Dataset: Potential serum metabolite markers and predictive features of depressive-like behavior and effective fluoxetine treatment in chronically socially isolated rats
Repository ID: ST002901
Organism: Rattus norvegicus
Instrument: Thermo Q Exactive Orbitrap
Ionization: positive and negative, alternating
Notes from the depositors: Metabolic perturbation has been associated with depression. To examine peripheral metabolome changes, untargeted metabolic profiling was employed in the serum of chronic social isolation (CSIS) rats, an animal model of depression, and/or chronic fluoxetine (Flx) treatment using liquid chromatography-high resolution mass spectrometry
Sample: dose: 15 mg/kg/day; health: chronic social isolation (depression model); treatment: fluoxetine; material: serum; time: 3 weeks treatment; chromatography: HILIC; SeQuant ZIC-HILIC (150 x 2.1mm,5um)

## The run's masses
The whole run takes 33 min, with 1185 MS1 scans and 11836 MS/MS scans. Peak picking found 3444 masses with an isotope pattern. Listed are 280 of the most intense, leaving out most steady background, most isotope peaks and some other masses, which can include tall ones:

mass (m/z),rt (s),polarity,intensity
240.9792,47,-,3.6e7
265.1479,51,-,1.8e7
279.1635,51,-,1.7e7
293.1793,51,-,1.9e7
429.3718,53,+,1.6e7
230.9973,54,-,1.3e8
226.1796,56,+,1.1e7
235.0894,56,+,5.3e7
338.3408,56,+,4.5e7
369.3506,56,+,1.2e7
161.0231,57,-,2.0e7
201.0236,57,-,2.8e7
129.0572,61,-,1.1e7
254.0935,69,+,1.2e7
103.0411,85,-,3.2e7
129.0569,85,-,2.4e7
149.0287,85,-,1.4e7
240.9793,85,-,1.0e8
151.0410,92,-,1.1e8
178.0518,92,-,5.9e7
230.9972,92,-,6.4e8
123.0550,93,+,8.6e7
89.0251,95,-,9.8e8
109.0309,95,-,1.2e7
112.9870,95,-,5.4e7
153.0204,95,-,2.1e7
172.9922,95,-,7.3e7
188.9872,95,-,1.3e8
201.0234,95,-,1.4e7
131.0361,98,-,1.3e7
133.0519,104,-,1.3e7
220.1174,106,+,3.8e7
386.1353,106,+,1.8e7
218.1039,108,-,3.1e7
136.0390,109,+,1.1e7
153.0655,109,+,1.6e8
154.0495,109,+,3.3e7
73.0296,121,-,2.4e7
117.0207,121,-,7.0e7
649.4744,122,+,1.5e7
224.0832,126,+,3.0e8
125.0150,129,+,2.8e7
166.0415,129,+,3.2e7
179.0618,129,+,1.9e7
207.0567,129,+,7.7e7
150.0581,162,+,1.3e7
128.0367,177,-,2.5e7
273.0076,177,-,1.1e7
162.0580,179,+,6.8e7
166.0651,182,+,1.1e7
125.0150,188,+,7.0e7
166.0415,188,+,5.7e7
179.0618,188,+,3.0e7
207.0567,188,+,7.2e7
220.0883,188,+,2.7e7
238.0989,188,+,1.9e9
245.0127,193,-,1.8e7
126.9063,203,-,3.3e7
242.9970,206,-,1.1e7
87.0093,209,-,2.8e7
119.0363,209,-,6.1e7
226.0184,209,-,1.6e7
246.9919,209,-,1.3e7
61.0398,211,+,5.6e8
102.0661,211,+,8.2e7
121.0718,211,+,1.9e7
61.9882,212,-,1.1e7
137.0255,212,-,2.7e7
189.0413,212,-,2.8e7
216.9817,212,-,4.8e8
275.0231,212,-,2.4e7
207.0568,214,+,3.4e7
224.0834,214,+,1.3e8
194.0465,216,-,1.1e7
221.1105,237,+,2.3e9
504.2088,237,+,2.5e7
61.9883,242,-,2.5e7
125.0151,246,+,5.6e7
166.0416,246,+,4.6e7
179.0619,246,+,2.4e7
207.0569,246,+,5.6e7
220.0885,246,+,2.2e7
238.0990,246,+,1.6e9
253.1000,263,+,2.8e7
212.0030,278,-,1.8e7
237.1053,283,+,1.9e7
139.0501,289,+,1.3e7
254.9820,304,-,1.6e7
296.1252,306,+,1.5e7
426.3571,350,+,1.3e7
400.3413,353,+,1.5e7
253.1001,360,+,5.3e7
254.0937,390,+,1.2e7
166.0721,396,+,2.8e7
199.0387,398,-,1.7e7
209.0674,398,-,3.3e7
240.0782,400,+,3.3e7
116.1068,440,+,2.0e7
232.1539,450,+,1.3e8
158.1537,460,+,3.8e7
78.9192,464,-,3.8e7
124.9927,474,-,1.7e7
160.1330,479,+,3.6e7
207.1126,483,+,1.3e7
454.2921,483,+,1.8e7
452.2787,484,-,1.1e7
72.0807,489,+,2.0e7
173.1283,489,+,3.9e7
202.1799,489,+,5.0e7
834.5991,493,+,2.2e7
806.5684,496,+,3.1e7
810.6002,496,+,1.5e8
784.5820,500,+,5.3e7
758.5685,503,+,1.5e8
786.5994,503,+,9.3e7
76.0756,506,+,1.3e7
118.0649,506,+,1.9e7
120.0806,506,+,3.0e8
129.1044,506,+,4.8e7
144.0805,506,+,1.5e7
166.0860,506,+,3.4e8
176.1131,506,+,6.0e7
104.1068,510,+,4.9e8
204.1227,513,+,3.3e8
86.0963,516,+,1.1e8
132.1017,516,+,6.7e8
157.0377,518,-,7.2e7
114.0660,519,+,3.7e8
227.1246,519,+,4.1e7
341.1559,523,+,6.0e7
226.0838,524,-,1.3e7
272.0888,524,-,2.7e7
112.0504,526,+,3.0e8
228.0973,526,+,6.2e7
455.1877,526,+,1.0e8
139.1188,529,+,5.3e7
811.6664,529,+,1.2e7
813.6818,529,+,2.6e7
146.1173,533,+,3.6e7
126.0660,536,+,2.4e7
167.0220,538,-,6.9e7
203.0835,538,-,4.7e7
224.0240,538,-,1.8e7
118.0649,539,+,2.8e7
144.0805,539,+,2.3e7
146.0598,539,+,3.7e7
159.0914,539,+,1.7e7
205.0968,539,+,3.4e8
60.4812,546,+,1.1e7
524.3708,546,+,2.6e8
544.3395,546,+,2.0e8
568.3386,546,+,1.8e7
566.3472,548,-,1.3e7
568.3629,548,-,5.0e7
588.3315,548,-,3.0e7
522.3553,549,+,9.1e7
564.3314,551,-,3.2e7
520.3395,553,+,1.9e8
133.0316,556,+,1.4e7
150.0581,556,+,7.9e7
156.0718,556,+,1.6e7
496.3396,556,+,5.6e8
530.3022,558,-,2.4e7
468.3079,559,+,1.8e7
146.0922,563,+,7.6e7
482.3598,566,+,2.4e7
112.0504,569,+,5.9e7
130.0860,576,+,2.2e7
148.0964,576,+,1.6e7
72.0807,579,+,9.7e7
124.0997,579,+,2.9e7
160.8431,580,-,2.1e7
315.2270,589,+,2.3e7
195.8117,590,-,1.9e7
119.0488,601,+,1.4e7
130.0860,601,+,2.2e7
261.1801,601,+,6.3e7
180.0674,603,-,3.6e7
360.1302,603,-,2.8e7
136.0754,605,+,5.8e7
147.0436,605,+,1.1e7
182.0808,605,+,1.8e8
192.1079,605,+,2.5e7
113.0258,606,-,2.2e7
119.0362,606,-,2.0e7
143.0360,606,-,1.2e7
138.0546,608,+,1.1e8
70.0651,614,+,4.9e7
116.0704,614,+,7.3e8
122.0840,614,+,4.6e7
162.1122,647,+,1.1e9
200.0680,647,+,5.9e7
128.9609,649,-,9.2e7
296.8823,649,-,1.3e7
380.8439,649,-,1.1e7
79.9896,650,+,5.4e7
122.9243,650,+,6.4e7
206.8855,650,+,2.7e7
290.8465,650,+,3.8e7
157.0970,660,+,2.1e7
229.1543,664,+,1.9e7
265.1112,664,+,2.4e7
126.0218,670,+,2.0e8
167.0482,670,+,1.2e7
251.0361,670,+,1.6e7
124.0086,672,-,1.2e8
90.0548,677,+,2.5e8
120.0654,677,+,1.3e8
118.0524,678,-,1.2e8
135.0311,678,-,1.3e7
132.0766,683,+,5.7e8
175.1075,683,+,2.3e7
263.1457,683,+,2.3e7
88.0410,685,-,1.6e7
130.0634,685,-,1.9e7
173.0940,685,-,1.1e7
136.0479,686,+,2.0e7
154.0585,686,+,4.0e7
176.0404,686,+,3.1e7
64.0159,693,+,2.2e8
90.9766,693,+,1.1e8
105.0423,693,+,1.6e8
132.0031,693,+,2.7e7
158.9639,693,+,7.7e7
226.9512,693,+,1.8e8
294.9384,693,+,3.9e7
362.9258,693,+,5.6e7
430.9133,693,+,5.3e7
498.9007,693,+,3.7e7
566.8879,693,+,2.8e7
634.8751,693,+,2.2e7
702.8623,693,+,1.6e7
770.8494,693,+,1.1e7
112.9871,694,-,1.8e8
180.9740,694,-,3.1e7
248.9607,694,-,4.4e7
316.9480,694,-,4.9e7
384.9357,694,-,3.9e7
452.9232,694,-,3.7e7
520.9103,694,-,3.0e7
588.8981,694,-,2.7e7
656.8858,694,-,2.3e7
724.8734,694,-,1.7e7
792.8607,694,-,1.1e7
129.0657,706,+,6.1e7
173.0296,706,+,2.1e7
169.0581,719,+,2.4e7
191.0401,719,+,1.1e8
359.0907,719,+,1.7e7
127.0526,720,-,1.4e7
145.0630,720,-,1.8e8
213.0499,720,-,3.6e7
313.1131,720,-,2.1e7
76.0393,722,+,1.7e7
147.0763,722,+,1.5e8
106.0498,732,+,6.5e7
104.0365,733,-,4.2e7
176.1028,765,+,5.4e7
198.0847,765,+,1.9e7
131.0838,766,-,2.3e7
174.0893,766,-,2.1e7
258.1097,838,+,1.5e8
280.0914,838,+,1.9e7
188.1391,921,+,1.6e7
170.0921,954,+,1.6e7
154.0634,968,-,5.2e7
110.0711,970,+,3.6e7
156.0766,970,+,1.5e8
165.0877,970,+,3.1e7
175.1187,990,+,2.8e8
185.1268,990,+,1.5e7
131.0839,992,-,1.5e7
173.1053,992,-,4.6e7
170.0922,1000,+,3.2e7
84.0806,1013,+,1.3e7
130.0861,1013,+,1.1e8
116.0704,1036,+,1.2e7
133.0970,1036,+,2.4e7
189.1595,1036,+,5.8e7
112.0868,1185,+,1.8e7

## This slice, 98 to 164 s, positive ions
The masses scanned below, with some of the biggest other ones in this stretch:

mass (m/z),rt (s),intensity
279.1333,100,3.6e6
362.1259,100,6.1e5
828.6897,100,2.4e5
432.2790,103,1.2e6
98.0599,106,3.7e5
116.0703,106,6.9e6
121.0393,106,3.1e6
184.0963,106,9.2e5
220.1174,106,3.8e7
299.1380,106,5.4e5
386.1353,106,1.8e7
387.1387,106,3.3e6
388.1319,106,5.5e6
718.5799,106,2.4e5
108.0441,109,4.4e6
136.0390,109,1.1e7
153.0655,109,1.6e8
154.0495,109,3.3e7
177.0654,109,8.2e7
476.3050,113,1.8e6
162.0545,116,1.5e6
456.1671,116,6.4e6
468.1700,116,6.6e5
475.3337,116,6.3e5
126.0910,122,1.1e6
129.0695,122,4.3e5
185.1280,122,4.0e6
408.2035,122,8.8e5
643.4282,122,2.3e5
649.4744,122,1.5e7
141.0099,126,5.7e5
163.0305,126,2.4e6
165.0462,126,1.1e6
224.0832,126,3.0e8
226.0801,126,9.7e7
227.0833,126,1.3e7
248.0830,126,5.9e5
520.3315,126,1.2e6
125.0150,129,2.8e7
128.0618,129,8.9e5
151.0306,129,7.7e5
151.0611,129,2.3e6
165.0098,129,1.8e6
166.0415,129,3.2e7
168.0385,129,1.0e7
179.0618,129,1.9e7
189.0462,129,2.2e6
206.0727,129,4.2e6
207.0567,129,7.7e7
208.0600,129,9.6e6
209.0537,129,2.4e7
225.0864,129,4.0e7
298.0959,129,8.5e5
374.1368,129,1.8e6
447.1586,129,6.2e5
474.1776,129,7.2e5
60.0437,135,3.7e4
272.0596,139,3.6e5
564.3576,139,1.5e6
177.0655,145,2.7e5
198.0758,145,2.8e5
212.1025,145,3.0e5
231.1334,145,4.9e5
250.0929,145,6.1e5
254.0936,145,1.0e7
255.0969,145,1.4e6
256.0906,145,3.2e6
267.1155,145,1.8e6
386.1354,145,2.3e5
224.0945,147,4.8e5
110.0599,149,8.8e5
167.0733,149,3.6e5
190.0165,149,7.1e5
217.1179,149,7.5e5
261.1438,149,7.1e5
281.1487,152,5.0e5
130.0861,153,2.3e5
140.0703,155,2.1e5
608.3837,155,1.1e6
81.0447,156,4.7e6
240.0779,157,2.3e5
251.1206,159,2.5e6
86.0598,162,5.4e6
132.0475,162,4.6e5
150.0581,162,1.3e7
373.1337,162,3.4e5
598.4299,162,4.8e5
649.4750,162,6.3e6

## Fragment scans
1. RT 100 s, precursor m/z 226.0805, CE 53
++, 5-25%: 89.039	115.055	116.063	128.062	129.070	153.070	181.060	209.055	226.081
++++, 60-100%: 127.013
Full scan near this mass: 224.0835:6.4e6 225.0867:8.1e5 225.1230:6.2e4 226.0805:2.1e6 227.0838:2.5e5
Neutral losses: NH3 to 209.055. Ion formula C12H15ClNO+; adduct and structure open. What was isolated is the M+2 isotope of that ion.

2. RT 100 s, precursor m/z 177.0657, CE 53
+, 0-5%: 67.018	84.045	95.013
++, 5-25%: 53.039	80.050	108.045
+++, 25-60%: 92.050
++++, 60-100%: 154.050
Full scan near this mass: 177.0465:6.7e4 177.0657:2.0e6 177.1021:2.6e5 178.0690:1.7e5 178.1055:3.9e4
Fragments: 92.050 C6H6N+, 80.050 C5H6N+. Ion C9H9N2O2+, likely [M+H]+ of C9H8N2O2; structure open. Some main peaks are unassigned, so the spectrum may be mixed.

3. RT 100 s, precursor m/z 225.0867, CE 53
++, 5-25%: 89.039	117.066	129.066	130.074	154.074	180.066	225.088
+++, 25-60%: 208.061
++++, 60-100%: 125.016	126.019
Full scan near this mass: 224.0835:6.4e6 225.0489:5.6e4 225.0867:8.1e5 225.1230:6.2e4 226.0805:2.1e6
Neutral losses: NH3 to 208.061, CH3NO to 180.066. Ion formula C12H15ClNO+; adduct and structure open. What was isolated is the M+1 isotope of that ion.

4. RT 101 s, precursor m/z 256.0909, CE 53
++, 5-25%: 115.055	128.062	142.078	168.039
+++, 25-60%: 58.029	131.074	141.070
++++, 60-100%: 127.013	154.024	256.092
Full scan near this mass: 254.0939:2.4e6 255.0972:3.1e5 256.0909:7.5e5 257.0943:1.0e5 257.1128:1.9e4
Best ion formula, uncertain: C13H17ClNO2+. What was isolated is the M+2 isotope of that ion.

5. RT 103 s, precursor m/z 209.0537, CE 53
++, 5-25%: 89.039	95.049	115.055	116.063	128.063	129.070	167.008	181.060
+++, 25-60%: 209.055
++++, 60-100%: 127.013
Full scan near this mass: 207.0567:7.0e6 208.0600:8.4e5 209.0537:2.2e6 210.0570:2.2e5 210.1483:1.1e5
Neutral losses: CO to 181.060. Ion formula C12H12ClO+; adduct and structure open. What was isolated is the M+2 isotope of that ion.

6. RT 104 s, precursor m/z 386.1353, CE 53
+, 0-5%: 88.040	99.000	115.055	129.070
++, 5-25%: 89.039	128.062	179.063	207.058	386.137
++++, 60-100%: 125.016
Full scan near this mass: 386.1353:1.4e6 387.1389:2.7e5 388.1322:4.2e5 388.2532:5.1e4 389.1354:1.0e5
Candidate ion formulas, none certain: C17H25NO7P+, score 0.55; C18H25ClNO6+, score 0.18. The first would be C17H24NO7P as [M+H]+. Assuming C17H25NO7P+: assigned product ions: 115.055 C9H7+, 89.039 C7H5+.

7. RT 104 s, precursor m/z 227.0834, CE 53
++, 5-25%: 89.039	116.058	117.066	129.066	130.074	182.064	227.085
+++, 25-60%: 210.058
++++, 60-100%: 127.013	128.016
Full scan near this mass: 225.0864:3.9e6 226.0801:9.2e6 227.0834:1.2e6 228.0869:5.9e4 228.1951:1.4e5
Reads as iron adduct ion (FeC9H19N2O+). This scan alone may not settle the call.

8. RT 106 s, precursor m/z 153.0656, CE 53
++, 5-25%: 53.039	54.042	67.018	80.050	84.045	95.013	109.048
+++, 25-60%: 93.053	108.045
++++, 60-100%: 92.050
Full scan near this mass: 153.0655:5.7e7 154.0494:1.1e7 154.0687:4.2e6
Neutral losses: CH3NO to 108.045. Fragments: 108.045 C6H6NO+, 92.050 C6H6N+. [M+H]+ of C7H8N2O2, probably N1-Methyl-4-pyridone-3-carboxamide, Cn1ccc(=O)c(C(N)=O)c1. Likely class: Pyridines and derivatives.
Structure candidates for C7H8N2O2 [M+H]+, most likely first: N1-Methyl-4-pyridone-3-carboxamide, Cn1ccc(=O)c(C(N)=O)c1 89%; N1-Methyl-2-pyridone-5-carboxamide, Cn1cc(C(N)=O)ccc1=O 3%; other 8%

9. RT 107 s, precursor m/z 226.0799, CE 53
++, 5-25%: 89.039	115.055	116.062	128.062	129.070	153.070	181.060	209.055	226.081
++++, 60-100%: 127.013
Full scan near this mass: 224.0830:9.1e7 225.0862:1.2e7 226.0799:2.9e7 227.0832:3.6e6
Neutral losses: NH3 to 209.055, CH3NO to 181.060. Ion formula C12H15ClNO+; adduct and structure open. What was isolated is the M+2 isotope of that ion.

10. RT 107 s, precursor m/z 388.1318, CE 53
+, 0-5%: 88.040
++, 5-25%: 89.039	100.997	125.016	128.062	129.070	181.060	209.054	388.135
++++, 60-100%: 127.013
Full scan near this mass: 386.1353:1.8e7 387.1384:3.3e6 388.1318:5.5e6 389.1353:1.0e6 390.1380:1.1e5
Not annotated.

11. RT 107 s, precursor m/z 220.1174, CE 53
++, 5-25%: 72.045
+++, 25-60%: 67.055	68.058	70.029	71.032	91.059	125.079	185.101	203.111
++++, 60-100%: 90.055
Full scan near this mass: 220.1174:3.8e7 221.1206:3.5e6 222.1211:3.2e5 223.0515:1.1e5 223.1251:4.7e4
[M+H]+ of C9H17NO5, probably pantothenic acid, CC(C)(CO)C(O)C(=O)NCCC(=O)O.
Structure candidates for C9H17NO5 [M+H]+, most likely first: pantothenic acid, CC(C)(CO)C(O)C(=O)NCCC(=O)O 79%; 3-[(2,4-dihydroxy-4-methylpentanoyl)amino]propanoic acid, CC(C)(O)CC(O)C(=O)NCCC(=O)O 3%; other 18%

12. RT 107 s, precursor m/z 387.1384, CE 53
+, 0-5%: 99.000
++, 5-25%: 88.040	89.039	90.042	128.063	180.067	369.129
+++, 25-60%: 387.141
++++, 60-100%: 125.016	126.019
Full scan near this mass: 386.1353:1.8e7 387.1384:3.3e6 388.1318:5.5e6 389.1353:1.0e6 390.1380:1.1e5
No annotation.

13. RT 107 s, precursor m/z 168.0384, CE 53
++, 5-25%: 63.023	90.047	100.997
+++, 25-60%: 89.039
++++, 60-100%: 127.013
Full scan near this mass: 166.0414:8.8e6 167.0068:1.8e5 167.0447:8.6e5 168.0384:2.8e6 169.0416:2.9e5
Ion formula C9H9ClN+; adduct and structure open. What was isolated is the M+2 isotope of that ion.

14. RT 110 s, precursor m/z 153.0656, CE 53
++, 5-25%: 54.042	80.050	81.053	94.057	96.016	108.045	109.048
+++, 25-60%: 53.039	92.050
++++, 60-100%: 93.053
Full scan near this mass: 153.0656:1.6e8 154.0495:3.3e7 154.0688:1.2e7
Neutral losses: CH3NO to 108.045. Fragments: 108.045 C6H6NO+, 92.050 C6H6N+, 80.050 C5H6N+, 53.039 C4H5+. [M+H]+ of C7H8N2O2, probably N1-Methyl-4-pyridone-3-carboxamide, Cn1ccc(=O)c(C(N)=O)c1. Some main peaks are unassigned, so the spectrum may be mixed.

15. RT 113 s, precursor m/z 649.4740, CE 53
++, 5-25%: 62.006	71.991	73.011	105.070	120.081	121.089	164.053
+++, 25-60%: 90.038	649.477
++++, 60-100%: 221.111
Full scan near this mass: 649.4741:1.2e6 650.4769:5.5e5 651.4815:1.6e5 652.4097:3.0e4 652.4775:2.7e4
Unassigned.

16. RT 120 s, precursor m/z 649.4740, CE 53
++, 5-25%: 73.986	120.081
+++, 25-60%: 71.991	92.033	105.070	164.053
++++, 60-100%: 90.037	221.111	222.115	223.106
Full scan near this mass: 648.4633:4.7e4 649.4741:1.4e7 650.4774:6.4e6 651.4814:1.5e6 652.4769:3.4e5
Unassigned.

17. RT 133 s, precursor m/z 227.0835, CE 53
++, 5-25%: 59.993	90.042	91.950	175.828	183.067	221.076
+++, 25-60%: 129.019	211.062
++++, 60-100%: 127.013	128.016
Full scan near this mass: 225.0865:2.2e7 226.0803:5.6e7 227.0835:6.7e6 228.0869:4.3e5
Reads as iron adduct ion (FeC9H19N2O+). This scan alone may not settle the call.

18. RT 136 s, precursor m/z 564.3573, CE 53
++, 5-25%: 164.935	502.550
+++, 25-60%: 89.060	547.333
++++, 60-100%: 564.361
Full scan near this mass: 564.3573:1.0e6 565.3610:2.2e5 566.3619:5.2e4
Neutral losses: NH3 to 547.333. Fragments: 547.333 C24H51O13+, 89.060 C4H9O2+. [M+NH4]+ of C24H50O13, probably dodecaethylene glycol, OCCOCCOCCOCCOCCOCCOCCOCCOCCOCCOCCOCCO.
Structure candidates for C24H50O13 [M+NH4]+, most likely first: dodecaethylene glycol, OCCOCCOCCOCCOCCOCCOCCOCCOCCOCCOCCOCCO 80%; other 20%

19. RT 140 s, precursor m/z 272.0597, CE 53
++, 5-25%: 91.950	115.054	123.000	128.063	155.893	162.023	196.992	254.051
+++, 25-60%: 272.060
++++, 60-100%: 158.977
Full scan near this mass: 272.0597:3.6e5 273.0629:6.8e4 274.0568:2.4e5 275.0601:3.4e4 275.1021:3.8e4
Neutral losses: H2O to 254.051. Peaks explained: 158.977 C7H5Cl2+, 123.000 C7H4Cl+. Ion C13H16Cl2NO+, likely [M+H]+ of C13H15Cl2NO; structure open.
Structure candidates for C13H15Cl2NO [M+H]+, most likely first: CNC1(c2cccc(Cl)c2Cl)CCCCC1=O (in silico) 9%; CNC1(c2ccc(Cl)c(Cl)c2)CCCCC1=O (in silico) 5%; other 86%

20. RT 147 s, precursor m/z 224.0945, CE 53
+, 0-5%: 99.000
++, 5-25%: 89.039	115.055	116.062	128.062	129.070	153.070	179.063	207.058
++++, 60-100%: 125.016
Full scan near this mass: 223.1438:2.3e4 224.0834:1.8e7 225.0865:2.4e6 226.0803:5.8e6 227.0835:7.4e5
Not annotated. The spectrum may be mixed.

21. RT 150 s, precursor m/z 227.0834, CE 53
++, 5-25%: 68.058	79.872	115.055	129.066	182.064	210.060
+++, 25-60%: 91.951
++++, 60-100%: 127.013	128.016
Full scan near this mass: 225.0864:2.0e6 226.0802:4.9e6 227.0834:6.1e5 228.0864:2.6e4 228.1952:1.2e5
Reads as iron adduct ion (FeC9H19N2O+). This scan alone may not settle the call.

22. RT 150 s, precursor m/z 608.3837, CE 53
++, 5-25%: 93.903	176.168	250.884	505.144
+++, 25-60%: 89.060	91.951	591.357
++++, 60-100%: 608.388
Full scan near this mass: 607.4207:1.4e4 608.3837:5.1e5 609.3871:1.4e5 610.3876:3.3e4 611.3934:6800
[M+NH4]+ of C26H54O14, probably HO-PEG13-OH, OCCOCCOCCOCCOCCOCCOCCOCCOCCOCCOCCOCCOCCO.

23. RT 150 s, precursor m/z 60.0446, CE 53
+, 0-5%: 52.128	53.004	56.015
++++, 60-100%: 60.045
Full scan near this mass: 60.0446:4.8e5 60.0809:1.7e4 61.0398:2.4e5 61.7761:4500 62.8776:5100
Ion formula C2H6NO+; adduct and structure open. Possibly formed in the source.

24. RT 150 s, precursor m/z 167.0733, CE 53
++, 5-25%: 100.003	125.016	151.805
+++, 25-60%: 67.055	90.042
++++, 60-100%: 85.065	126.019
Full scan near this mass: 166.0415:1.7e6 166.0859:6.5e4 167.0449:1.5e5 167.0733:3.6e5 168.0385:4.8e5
Unassigned.

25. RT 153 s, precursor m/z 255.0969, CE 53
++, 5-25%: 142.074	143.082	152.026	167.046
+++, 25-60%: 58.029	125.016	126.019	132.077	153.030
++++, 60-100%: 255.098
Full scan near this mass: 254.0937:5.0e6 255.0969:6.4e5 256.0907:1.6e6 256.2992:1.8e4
Best ion formula, uncertain: C13H17ClNO2+. What was isolated is the M+1 isotope of that ion.

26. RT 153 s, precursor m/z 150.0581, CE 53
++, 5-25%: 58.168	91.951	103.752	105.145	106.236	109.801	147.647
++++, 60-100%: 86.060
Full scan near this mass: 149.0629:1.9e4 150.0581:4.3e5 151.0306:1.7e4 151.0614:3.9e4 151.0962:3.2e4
Ion C5H12NO2S+, likely [M+H]+ of C5H11NO2S; structure open.

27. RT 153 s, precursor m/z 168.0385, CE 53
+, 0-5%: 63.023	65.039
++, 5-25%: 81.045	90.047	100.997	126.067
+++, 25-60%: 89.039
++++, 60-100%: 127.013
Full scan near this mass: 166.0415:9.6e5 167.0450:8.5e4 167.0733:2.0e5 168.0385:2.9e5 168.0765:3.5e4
Ion formula C9H9ClN+; adduct and structure open. What was isolated is the M+2 isotope of that ion.

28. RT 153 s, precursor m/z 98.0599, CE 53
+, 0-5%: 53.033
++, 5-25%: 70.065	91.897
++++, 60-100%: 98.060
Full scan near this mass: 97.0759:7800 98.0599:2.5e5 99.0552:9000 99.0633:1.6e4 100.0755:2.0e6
Neutral losses: CO to 70.065. Ion C5H8NO+, likely [M+H]+ of C5H7NO; structure open.
Structure candidates, most likely first: Proline, O=C(O)C1CCCN1 as [M+H-H2O]+ 11%; 5-methyl-2,3-dihydropyrrol-4-one, CC1=NCCC1=O as [M+H]+ 4%; other 85%

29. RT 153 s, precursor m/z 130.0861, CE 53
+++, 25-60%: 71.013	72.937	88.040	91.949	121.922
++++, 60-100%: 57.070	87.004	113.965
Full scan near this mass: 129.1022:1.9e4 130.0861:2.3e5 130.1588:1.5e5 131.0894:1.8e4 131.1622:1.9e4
Neutral losses: C3H6 to 88.040, C3H9N to 71.013. Assigned ions: 88.040 C3H6NO2+, 71.013 C3H3O2+, 57.070 C4H9+. Best ion formula, uncertain: C6H12NO2+. Some main peaks are unassigned, so the spectrum may be mixed.

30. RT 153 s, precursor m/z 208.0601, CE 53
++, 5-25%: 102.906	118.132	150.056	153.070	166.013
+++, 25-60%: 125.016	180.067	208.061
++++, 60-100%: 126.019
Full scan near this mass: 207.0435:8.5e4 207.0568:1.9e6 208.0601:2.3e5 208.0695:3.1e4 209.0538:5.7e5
Neutral losses: CO to 180.067, C3H6 to 166.013. Ion formula C12H12ClO+; adduct and structure open. What was isolated is the M+1 isotope of that ion.

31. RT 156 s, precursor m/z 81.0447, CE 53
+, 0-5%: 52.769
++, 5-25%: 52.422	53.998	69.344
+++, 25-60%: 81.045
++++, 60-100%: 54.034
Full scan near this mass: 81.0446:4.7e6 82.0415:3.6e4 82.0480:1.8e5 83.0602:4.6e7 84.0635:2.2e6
Neutral losses: HCN to 54.034. Ion C4H5N2+, likely [M+H]+ of C4H4N2; structure open.
Structure candidates for C4H4N2 [M+H]+, most likely first: Pyrimidine, c1cncnc1 29%; Pyridazine, c1ccnnc1 7%; Pyrazine, c1cnccn1 7%; other 57%

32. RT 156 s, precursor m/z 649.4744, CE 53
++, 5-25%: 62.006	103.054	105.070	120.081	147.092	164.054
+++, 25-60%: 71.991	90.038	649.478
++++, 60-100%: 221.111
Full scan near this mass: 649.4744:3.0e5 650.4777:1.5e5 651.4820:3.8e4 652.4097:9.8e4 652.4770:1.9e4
Unknown.

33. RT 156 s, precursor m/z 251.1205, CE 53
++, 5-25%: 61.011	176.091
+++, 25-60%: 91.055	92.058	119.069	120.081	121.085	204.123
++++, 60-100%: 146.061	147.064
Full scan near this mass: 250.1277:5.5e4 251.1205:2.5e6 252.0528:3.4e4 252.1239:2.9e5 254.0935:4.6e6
Ion formula C13H19N2OS+; adduct and structure open. This scan alone may not settle the call. Some main peaks are unassigned, so the spectrum may be mixed.

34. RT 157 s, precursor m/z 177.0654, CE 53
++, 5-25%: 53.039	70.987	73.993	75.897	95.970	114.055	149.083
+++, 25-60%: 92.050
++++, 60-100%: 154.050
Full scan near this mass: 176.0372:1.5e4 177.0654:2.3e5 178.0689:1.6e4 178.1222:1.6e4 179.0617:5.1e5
Best ion formula, uncertain: C9H9N2O2+. Another ion of the same compound would help confirm this. Some main peaks are unassigned, so the spectrum may be mixed.

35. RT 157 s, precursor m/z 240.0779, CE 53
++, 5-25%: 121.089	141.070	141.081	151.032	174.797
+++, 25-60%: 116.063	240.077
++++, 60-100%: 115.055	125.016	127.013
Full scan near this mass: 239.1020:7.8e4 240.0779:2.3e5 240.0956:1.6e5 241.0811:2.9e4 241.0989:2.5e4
Assigned product ions: 125.016 C7H6Cl+, 115.055 C9H7+. Tentatively Hydroxynorketamine, NC1(c2ccccc2Cl)CCCC(O)C1=O (C12H14ClNO2, [M+H]+).
Structure candidates for C12H14ClNO2 [M+H]+, most likely first: Hydroxynorketamine, NC1(c2ccccc2Cl)CCCC(O)C1=O 52%; other 48%

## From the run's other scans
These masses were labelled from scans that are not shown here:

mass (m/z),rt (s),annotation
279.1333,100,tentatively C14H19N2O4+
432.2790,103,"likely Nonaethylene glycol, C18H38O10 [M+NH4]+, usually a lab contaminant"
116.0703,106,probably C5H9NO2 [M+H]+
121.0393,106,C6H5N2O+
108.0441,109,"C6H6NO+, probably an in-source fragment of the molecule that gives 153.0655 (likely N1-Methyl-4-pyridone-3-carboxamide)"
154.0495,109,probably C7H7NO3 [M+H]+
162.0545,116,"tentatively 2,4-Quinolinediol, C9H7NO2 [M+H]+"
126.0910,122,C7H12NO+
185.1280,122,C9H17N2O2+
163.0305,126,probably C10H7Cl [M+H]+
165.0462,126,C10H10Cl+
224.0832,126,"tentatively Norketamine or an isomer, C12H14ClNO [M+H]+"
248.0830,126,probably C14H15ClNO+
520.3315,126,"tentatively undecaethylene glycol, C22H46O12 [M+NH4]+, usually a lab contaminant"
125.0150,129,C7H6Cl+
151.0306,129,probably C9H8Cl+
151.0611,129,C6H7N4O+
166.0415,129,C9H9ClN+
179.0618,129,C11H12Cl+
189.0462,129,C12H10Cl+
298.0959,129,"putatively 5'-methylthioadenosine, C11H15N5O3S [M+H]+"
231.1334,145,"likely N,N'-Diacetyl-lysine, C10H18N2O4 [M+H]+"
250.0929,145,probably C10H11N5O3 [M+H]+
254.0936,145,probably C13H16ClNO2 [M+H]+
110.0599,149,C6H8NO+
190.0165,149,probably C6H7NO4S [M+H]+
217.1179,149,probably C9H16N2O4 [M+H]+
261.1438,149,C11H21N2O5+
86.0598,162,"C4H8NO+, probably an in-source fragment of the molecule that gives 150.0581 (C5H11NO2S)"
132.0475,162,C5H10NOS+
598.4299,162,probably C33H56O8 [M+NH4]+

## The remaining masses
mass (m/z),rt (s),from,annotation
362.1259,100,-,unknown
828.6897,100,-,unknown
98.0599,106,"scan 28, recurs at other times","probably C5H7NO [M+H]+ (perhaps background, or a peak's tail)"
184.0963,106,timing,probably [M+H-2H2O]+ of the molecule that gives 220.1174 (likely pantothenic acid)
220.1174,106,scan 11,"likely pantothenic acid, C9H17NO5 [M+H]+"
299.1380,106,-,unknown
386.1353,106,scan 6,unknown
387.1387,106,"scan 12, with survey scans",probably an isotope peak of 386.1353
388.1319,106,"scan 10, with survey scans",probably an isotope peak of 386.1353
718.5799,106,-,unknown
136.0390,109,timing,probably [M+H-H2O]+ of the molecule that gives 154.0495 (C7H7NO3)
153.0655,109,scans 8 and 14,"likely N1-Methyl-4-pyridone-3-carboxamide, C7H8N2O2 [M+H]+"
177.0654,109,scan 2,probably C9H8N2O2 [M+H]+ (the spectrum may be mixed)
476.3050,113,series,"probably an ethoxylated polymer, in a series with steps of C2H4O"
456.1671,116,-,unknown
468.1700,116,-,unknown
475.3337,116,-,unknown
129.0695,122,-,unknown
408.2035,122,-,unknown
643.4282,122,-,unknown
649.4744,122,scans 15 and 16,unknown
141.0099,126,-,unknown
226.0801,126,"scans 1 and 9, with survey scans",probably an isotope peak of 224.0832
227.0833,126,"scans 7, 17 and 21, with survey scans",probably an isotope peak of 224.0832
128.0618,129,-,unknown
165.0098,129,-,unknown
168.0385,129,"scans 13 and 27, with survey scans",probably an isotope peak of 166.0415
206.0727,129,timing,probably [M+H-H2O]+ of the molecule that gives 224.0832 (tentatively Norketamine or an isomer)
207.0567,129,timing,probably [M+H-NH3]+ of the molecule that gives 224.0832 (tentatively Norketamine or an isomer)
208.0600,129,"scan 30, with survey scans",probably an isotope peak of 207.0567
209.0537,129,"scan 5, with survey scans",probably an isotope peak of 207.0567
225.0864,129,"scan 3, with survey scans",probably an isotope peak of 224.0832
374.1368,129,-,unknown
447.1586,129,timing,probably [2M+H]+ of the molecule that gives 224.0832 (tentatively Norketamine or an isomer)
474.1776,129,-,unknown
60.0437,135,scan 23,probably C2H6NO+
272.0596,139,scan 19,probably C13H15Cl2NO [M+H]+
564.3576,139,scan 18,"likely dodecaethylene glycol, C24H50O13 [M+NH4]+, usually a lab contaminant"
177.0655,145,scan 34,tentatively C9H9N2O2+ (the spectrum may be mixed)
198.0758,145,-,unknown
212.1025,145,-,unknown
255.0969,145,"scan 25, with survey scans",probably an isotope peak of 254.0936
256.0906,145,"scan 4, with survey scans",probably an isotope peak of 254.0936
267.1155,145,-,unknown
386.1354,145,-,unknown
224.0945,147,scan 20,unknown
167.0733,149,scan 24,unknown
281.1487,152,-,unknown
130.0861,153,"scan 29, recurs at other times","tentatively C6H12NO2+ (the spectrum may be mixed) (perhaps background, or a peak's tail)"
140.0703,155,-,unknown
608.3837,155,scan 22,"likely HO-PEG13-OH, C26H54O14 [M+NH4]+, usually a lab contaminant"
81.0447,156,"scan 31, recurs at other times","probably C4H4N2 [M+H]+ (perhaps background, or a peak's tail)"
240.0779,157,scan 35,"tentatively Hydroxynorketamine, C12H14ClNO2 [M+H]+"
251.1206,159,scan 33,probably C13H19N2OS+ (the spectrum may be mixed)
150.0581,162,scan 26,probably C5H11NO2S [M+H]+
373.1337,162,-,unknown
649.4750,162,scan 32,unknown

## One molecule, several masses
- At 106 s, 2 masses probably come from one molecule, likely pantothenic acid (C9H17NO5): 220.1174 [M+H]+ and 184.0963 [M+H-2H2O]+.
- At 109 s, 2 masses probably come from one molecule, likely N1-Methyl-4-pyridone-3-carboxamide (C7H8N2O2): 153.0655 [M+H]+ and 108.0441 fragment.
- At 109 s, 2 masses probably come from one molecule, C7H7NO3: 154.0495 [M+H]+ and 136.0390 [M+H-H2O]+.
- At 126 s, 4 masses probably come from one molecule, tentatively Norketamine or an isomer (C12H14ClNO): 224.0832 [M+H]+, 206.0727 [M+H-H2O]+, 447.1586 [2M+H]+ and 207.0567 [M+H-NH3]+.
- At 162 s, 2 masses probably come from one molecule, C5H11NO2S: 150.0581 [M+H]+ and 86.0598 fragment.